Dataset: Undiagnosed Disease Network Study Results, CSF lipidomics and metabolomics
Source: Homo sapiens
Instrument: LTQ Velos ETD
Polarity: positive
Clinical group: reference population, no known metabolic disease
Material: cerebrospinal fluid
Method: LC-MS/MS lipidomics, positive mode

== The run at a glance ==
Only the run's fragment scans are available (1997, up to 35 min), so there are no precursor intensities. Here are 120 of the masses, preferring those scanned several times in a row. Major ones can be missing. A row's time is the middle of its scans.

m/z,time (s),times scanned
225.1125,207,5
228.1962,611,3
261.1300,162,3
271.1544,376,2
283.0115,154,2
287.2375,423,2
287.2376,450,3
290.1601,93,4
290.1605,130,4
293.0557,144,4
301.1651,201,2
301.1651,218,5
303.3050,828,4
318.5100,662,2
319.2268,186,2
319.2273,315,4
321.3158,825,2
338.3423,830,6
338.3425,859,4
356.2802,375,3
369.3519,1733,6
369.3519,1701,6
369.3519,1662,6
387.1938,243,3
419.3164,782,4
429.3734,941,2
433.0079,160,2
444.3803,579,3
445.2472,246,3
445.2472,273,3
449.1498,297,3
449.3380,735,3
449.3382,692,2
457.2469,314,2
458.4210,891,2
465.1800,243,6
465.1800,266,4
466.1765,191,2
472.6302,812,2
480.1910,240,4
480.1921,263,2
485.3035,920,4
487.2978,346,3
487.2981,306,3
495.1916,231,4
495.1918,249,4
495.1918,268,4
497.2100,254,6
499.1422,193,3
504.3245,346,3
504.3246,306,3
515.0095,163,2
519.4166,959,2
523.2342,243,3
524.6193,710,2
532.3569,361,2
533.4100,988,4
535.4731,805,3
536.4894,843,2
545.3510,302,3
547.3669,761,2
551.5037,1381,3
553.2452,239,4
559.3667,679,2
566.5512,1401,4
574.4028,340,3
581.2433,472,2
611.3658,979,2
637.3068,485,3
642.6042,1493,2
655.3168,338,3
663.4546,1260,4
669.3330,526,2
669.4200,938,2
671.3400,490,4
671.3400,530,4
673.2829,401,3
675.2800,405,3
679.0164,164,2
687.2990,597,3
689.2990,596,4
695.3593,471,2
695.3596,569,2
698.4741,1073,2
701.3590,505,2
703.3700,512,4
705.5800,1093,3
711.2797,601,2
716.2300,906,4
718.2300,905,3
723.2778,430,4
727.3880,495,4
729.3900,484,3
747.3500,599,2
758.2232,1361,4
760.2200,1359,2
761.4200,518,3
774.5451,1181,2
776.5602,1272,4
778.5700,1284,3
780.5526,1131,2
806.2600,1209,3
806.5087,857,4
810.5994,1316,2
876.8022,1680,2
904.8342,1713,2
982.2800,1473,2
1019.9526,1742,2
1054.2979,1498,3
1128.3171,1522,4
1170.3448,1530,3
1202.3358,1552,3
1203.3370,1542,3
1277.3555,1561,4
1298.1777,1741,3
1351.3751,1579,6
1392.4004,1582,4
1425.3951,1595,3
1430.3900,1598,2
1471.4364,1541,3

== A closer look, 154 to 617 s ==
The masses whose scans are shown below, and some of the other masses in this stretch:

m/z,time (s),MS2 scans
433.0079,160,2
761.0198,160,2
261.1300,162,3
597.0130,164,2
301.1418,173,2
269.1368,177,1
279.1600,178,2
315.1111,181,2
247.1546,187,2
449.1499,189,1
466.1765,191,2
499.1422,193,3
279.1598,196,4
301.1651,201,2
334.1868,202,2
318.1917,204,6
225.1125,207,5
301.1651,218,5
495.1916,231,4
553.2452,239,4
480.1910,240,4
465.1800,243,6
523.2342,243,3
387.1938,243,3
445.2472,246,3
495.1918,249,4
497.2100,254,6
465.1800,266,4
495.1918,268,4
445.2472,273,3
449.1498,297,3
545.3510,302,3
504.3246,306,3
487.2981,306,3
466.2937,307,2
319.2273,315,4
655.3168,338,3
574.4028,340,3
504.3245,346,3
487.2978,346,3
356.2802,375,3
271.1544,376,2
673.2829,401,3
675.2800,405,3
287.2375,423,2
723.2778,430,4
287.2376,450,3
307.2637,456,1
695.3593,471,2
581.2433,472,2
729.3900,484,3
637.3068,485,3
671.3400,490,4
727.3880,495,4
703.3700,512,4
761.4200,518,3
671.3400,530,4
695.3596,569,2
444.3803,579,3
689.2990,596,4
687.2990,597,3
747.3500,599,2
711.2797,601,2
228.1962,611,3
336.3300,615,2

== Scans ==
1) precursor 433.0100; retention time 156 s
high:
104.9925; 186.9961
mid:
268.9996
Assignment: Reads as salt cluster ion (C10H15O10Na6+). Estimated probability 0.87.

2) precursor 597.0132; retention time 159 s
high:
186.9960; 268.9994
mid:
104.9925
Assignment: Reads as salt cluster ion (C14H21O14Na8+). Estimated probability 0.94.

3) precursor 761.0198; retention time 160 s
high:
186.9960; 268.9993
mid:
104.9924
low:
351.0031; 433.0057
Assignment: Reads as salt cluster ion (C18H27O18Na10+). Estimated probability 0.85.

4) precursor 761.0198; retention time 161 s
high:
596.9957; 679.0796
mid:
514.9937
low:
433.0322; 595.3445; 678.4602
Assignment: Reads as salt cluster ion (C18H27O18Na10+). This scan alone may not settle the call. Estimated probability 0.84.

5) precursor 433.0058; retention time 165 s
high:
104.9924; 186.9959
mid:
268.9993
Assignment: Reads as salt cluster ion (C10H15O10Na6+). Estimated probability 0.87.

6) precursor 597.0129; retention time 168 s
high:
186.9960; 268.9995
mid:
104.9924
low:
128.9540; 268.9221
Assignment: Reads as salt cluster ion (C14H21O14Na8+). Estimated probability 0.94.

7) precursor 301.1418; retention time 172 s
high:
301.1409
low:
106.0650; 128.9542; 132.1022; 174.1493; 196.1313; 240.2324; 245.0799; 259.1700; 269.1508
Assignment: Ion formula C16H22NaO4+; adduct and structure open. This ion alone may not settle the call.

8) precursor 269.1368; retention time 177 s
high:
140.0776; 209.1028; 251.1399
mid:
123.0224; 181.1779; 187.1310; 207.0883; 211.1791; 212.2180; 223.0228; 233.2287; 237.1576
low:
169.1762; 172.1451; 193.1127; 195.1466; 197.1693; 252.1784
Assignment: Small ions: 172.1451 C8H18N3O+. No confident formula. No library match.

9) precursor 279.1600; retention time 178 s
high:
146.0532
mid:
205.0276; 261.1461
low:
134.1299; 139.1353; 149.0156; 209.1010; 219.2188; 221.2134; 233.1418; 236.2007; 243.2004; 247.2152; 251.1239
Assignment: Tentative composition C16H23O4+. This scan alone may not settle the call. Much of the strong signal is not assigned to this ion.

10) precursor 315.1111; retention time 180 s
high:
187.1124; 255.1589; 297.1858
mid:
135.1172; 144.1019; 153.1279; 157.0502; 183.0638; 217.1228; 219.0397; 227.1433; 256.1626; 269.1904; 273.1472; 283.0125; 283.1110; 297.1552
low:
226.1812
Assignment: Small ions: 157.0502 C7H9O4+, 153.1279 C10H17O+, 144.1019 C7H14NO2+, 135.1172 C10H15+. No confident formula. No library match.

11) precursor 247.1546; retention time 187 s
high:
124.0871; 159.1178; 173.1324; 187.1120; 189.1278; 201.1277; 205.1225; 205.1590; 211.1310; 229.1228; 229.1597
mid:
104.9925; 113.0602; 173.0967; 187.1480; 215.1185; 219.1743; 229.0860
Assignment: Tentative composition C12H23O5+. This spectrum alone may not be enough to confirm it.

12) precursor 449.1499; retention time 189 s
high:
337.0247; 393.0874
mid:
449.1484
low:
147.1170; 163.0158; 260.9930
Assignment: Mass differences fit C4H8 to 393.0874. Ranked ion formulas (unconfirmed): C19H31O8P2+ 0.34. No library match.

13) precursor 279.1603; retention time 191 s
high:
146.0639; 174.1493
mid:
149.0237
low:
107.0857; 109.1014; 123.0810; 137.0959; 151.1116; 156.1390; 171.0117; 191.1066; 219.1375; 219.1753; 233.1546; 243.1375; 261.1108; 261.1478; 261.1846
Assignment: Ion formula C16H23O4+; adduct and structure open. This scan alone may not settle the call.

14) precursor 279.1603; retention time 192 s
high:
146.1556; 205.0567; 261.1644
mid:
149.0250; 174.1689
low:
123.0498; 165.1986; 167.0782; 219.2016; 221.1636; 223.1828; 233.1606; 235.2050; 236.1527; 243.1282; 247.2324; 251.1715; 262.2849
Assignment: Ion formula C16H23O4+; adduct and structure open. This scan alone may not settle the call. Much of the strong signal is not assigned to this ion.

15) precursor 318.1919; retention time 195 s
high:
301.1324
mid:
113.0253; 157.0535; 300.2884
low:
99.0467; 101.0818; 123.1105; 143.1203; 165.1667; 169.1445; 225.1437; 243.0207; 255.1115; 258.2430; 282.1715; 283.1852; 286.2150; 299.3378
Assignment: Ion formula C15H28NO6+; adduct and structure open. This scan alone may not settle the call. Much of the strong signal is not assigned to this ion.

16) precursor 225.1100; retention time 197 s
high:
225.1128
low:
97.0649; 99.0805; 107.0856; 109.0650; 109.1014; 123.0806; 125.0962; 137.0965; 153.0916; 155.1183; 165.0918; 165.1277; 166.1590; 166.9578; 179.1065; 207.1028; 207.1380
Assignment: Ion formula C12H17O4+; adduct and structure open. Estimated probability 0.90.
Peaks: 225.1128 = C12H17O4+ (precursor); 207.1028 = C12H15O3+ loss of H2O; 179.1065 = C11H15O2+ loss of CH2O2; 165.0918 = C10H13O2+ loss of C2H4O2; 153.0916 = C9H13O2+ loss of C3H4O2; 137.0965 = C9H13O+ loss of C3H4O3; 125.0962 = C8H13O+; 123.0806 = C8H11O+; 109.1014 = C8H13+; 109.0650 = C7H9O+; 107.0856 = C8H11+; 99.0805 = C6H11O+; 97.0649 = C6H9O+

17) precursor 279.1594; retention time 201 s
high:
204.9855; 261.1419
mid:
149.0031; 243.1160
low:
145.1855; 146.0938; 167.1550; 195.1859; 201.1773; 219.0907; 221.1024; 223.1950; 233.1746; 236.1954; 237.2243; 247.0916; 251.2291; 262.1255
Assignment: Ion formula C16H23O4+; adduct and structure open. This scan alone may not settle the call. Much of the strong signal is not assigned to this ion.

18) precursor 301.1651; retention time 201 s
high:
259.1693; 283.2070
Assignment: Tentative composition C15H25O6+. This ion alone may not settle the call.

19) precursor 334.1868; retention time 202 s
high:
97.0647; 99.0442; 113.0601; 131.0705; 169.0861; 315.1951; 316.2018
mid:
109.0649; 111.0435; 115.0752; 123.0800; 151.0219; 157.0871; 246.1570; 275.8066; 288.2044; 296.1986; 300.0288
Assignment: C15H28NO7+; most likely C15H24O7 as [M+NH4]+. No structure assigned. This scan alone may not settle the call. Estimated probability 0.75.
Peaks: 169.0861 = C9H13O3+; 157.0871 = C8H13O3+; 131.0705 = C6H11O3+; 123.0800 = C8H11O+; 115.0752 = C6H11O2+; 113.0601 = C6H9O2+; 111.0435 = C6H7O2+; 109.0649 = C7H9O+; 99.0442 = C5H7O2+; 97.0647 = C6H9O+

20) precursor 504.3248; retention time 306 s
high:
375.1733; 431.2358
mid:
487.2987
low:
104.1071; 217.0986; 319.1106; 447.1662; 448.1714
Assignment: Tentative composition C29H47NO4P+. Estimated probability 0.59.
Peaks: 487.2987 = C29H44O4P+ loss of NH3; 431.2358 = C25H36O4P+ loss of C4H11N; 375.1733 = C21H28O4P+; 319.1106 = C17H20O4P+

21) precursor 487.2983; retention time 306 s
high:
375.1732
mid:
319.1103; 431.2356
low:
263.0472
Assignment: Tentatively CC(C)(C)c1cc2c(c(C(C)(C)C)c1)OP(=O)(O)Oc1c(cc(C(C)(C)C)cc1C(C)(C)C)C2 (C29H43O4P, [M+H]+). Estimated probability 0.54.
Ranked candidates for C29H43O4P [M+H]+: CC(C)(C)c1cc2c(c(C(C)(C)C)c1)OP(=O)(O)Oc1c(cc(C(C)(C)C)cc1C(C)(C)C)C2 (0.54); CC(C)(C)c1ccc2c(C(C)(C)C)c1Cc1c(C(C)(C)C)ccc(c1C(C)(C)C)OP(=O)(O)O2 (0.04); COP1(=O)Oc2c(cc(C(C)(C)C)cc2C(C)(C)C)-c2cc(C(C)(C)C)cc(C(C)(C)C)c2O1 (0.04); CC(C)(C)c1cc2c(c(C(C)(C)C)c1)Cc1c(cc(C(C)(C)C)cc1C(C)(C)C)OP(=O)(O)O2 (0.04); none of these (0.34)
Peaks: 431.2356 = C25H36O4P+ loss of C4H8; 375.1732 = C21H28O4P+; 319.1103 = C17H20O4P+

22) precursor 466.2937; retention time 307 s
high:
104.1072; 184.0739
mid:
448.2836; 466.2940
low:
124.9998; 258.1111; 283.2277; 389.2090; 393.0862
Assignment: lysophosphatidylcholine; LPC 14:1; C22H44NO7P; [M+H]+.
Peaks: 466.2940 = C22H45NO7P+ (precursor); 448.2836 = C22H43NO6P+ loss of H2O; 283.2277 = C17H31O3+; 184.0739 = C5H15NO4P+; 104.1072 = C5H14NO+

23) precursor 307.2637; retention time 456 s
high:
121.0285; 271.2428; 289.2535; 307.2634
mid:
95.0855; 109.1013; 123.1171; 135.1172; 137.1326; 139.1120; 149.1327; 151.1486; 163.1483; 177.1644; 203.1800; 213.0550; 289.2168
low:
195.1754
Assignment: C20H35O2+; most likely C20H34O2 as [M+H]+. No structure assigned. Estimated probability 0.94.
Peaks: 307.2634 = C20H35O2+ (precursor); 289.2535 = C20H33O+ loss of H2O; 271.2428 = C20H31+ loss of 2 H2O; 203.1800 = C15H23+; 195.1754 = C13H23O+; 177.1644 = C13H21+; 163.1483 = C12H19+; 151.1486 = C11H19+; 149.1327 = C11H17+; 139.1120 = C9H15O+; 137.1326 = C10H17+; 135.1172 = C10H15+; 123.1171 = C9H15+; 109.1013 = C8H13+; 95.0855 = C7H11+

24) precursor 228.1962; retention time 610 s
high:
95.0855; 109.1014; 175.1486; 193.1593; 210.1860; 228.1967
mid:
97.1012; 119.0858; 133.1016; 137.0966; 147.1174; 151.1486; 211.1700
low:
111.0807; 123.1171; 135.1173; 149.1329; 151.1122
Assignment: Ion formula C13H26NO2+; adduct and structure open. Estimated probability 1.00.
Peaks: 228.1967 = C13H26NO2+ (precursor); 211.1700 = C13H23O2+ loss of NH3; 210.1860 = C13H24NO+ loss of H2O; 193.1593 = C13H21O+ loss of H2O + NH3; 175.1486 = C13H19+ loss of 2 H2O + NH3; 151.1486 = C11H19+ loss of C2H7NO2; 151.1122 = C10H15O+; 149.1329 = C11H17+; 147.1174 = C11H15+; 135.1173 = C10H15+; 133.1016 = C10H13+; 123.1171 = C9H15+; 119.0858 = C9H11+; 111.0807 = C7H11O+; 109.1014 = C8H13+; 97.1012 = C7H13+; 95.0855 = C7H11+

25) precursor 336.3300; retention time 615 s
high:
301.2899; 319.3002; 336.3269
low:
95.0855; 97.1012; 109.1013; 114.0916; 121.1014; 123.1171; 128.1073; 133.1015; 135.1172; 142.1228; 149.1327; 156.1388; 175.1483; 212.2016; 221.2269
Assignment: Small ions: 135.1172 C10H15+, 128.1073 C7H14NO+, 123.1171 C9H15+, 121.1014 C9H13+, 114.0916 C6H12NO+, 109.1013 C8H13+, 97.1012 C7H13+, 95.0855 C7H11+. No confident formula. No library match.

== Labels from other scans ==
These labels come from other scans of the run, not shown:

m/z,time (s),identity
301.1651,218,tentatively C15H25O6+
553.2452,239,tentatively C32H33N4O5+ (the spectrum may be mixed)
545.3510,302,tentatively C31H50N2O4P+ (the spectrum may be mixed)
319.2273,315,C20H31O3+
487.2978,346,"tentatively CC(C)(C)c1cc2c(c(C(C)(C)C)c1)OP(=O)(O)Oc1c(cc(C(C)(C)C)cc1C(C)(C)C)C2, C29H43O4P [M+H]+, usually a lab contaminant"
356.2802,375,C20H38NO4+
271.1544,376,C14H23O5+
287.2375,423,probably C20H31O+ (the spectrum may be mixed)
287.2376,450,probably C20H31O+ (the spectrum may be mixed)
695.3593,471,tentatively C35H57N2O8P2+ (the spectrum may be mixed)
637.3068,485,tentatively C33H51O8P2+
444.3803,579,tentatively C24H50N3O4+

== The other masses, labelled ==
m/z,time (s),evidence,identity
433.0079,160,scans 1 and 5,probably a salt cluster ion
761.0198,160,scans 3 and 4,probably a salt cluster ion
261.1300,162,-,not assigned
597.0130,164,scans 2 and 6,probably a salt cluster ion
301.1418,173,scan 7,probably C16H22NaO4+
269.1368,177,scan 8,not assigned
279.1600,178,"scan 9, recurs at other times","tentatively C16H23O4+ (the spectrum may be mixed) (perhaps background, or a peak's tail)"
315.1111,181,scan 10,not assigned
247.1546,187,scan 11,tentatively C12H23O5+
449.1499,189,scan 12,not assigned
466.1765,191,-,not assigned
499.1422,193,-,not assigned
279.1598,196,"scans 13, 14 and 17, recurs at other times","probably C16H23O4+ (perhaps background, or a peak's tail)"
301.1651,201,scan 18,tentatively C15H25O6+
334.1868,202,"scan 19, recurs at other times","probably C15H24O7 [M+NH4]+ (perhaps background, or a peak's tail)"
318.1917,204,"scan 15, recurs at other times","probably C15H28NO6+ (the spectrum may be mixed) (perhaps background, or a peak's tail)"
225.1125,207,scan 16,C12H17O4+
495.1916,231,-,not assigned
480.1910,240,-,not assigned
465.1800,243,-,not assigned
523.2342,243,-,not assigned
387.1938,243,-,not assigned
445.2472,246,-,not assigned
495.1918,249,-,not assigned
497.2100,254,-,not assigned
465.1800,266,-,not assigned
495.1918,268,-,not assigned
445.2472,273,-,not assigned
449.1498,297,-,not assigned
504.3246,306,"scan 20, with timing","probably [M+NH4]+ of the molecule that gives 487.2981 (C29H43O4P), usually a lab contaminant"
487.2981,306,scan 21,"tentatively CC(C)(C)c1cc2c(c(C(C)(C)C)c1)OP(=O)(O)Oc1c(cc(C(C)(C)C)cc1C(C)(C)C)C2, C29H43O4P [M+H]+, usually a lab contaminant"
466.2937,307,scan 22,"LPC 14:1, C22H44NO7P [M+H]+"
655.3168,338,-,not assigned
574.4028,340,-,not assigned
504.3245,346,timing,"probably [M+NH4]+ of the molecule that gives 487.2978 (C29H43O4P), usually a lab contaminant"
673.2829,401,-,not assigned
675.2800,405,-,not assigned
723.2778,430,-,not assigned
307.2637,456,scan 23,probably C20H34O2 [M+H]+
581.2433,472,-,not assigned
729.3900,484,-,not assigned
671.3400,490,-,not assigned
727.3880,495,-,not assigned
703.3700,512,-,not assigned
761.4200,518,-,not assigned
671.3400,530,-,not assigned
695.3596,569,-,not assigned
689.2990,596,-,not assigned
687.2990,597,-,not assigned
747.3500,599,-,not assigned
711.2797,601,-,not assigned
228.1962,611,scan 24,C13H26NO2+
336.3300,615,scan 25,not assigned

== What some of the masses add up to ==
- At 306 s, 2 masses probably come from one molecule, tentatively CC(C)(C)c1cc2c(c(C(C)(C)C)c1)OP(=O)(O)Oc1c(cc(C(C)(C)C)cc1C(C)(C)C)C2 (C29H43O4P), usually a lab contaminant: 487.2981 [M+H]+ and 504.3246 [M+NH4]+.
- At 346 s, 2 masses probably come from one molecule, tentatively CC(C)(C)c1cc2c(c(C(C)(C)C)c1)OP(=O)(O)Oc1c(cc(C(C)(C)C)cc1C(C)(C)C)C2 (C29H43O4P), usually a lab contaminant: 487.2978 [M+H]+ and 504.3245 [M+NH4]+.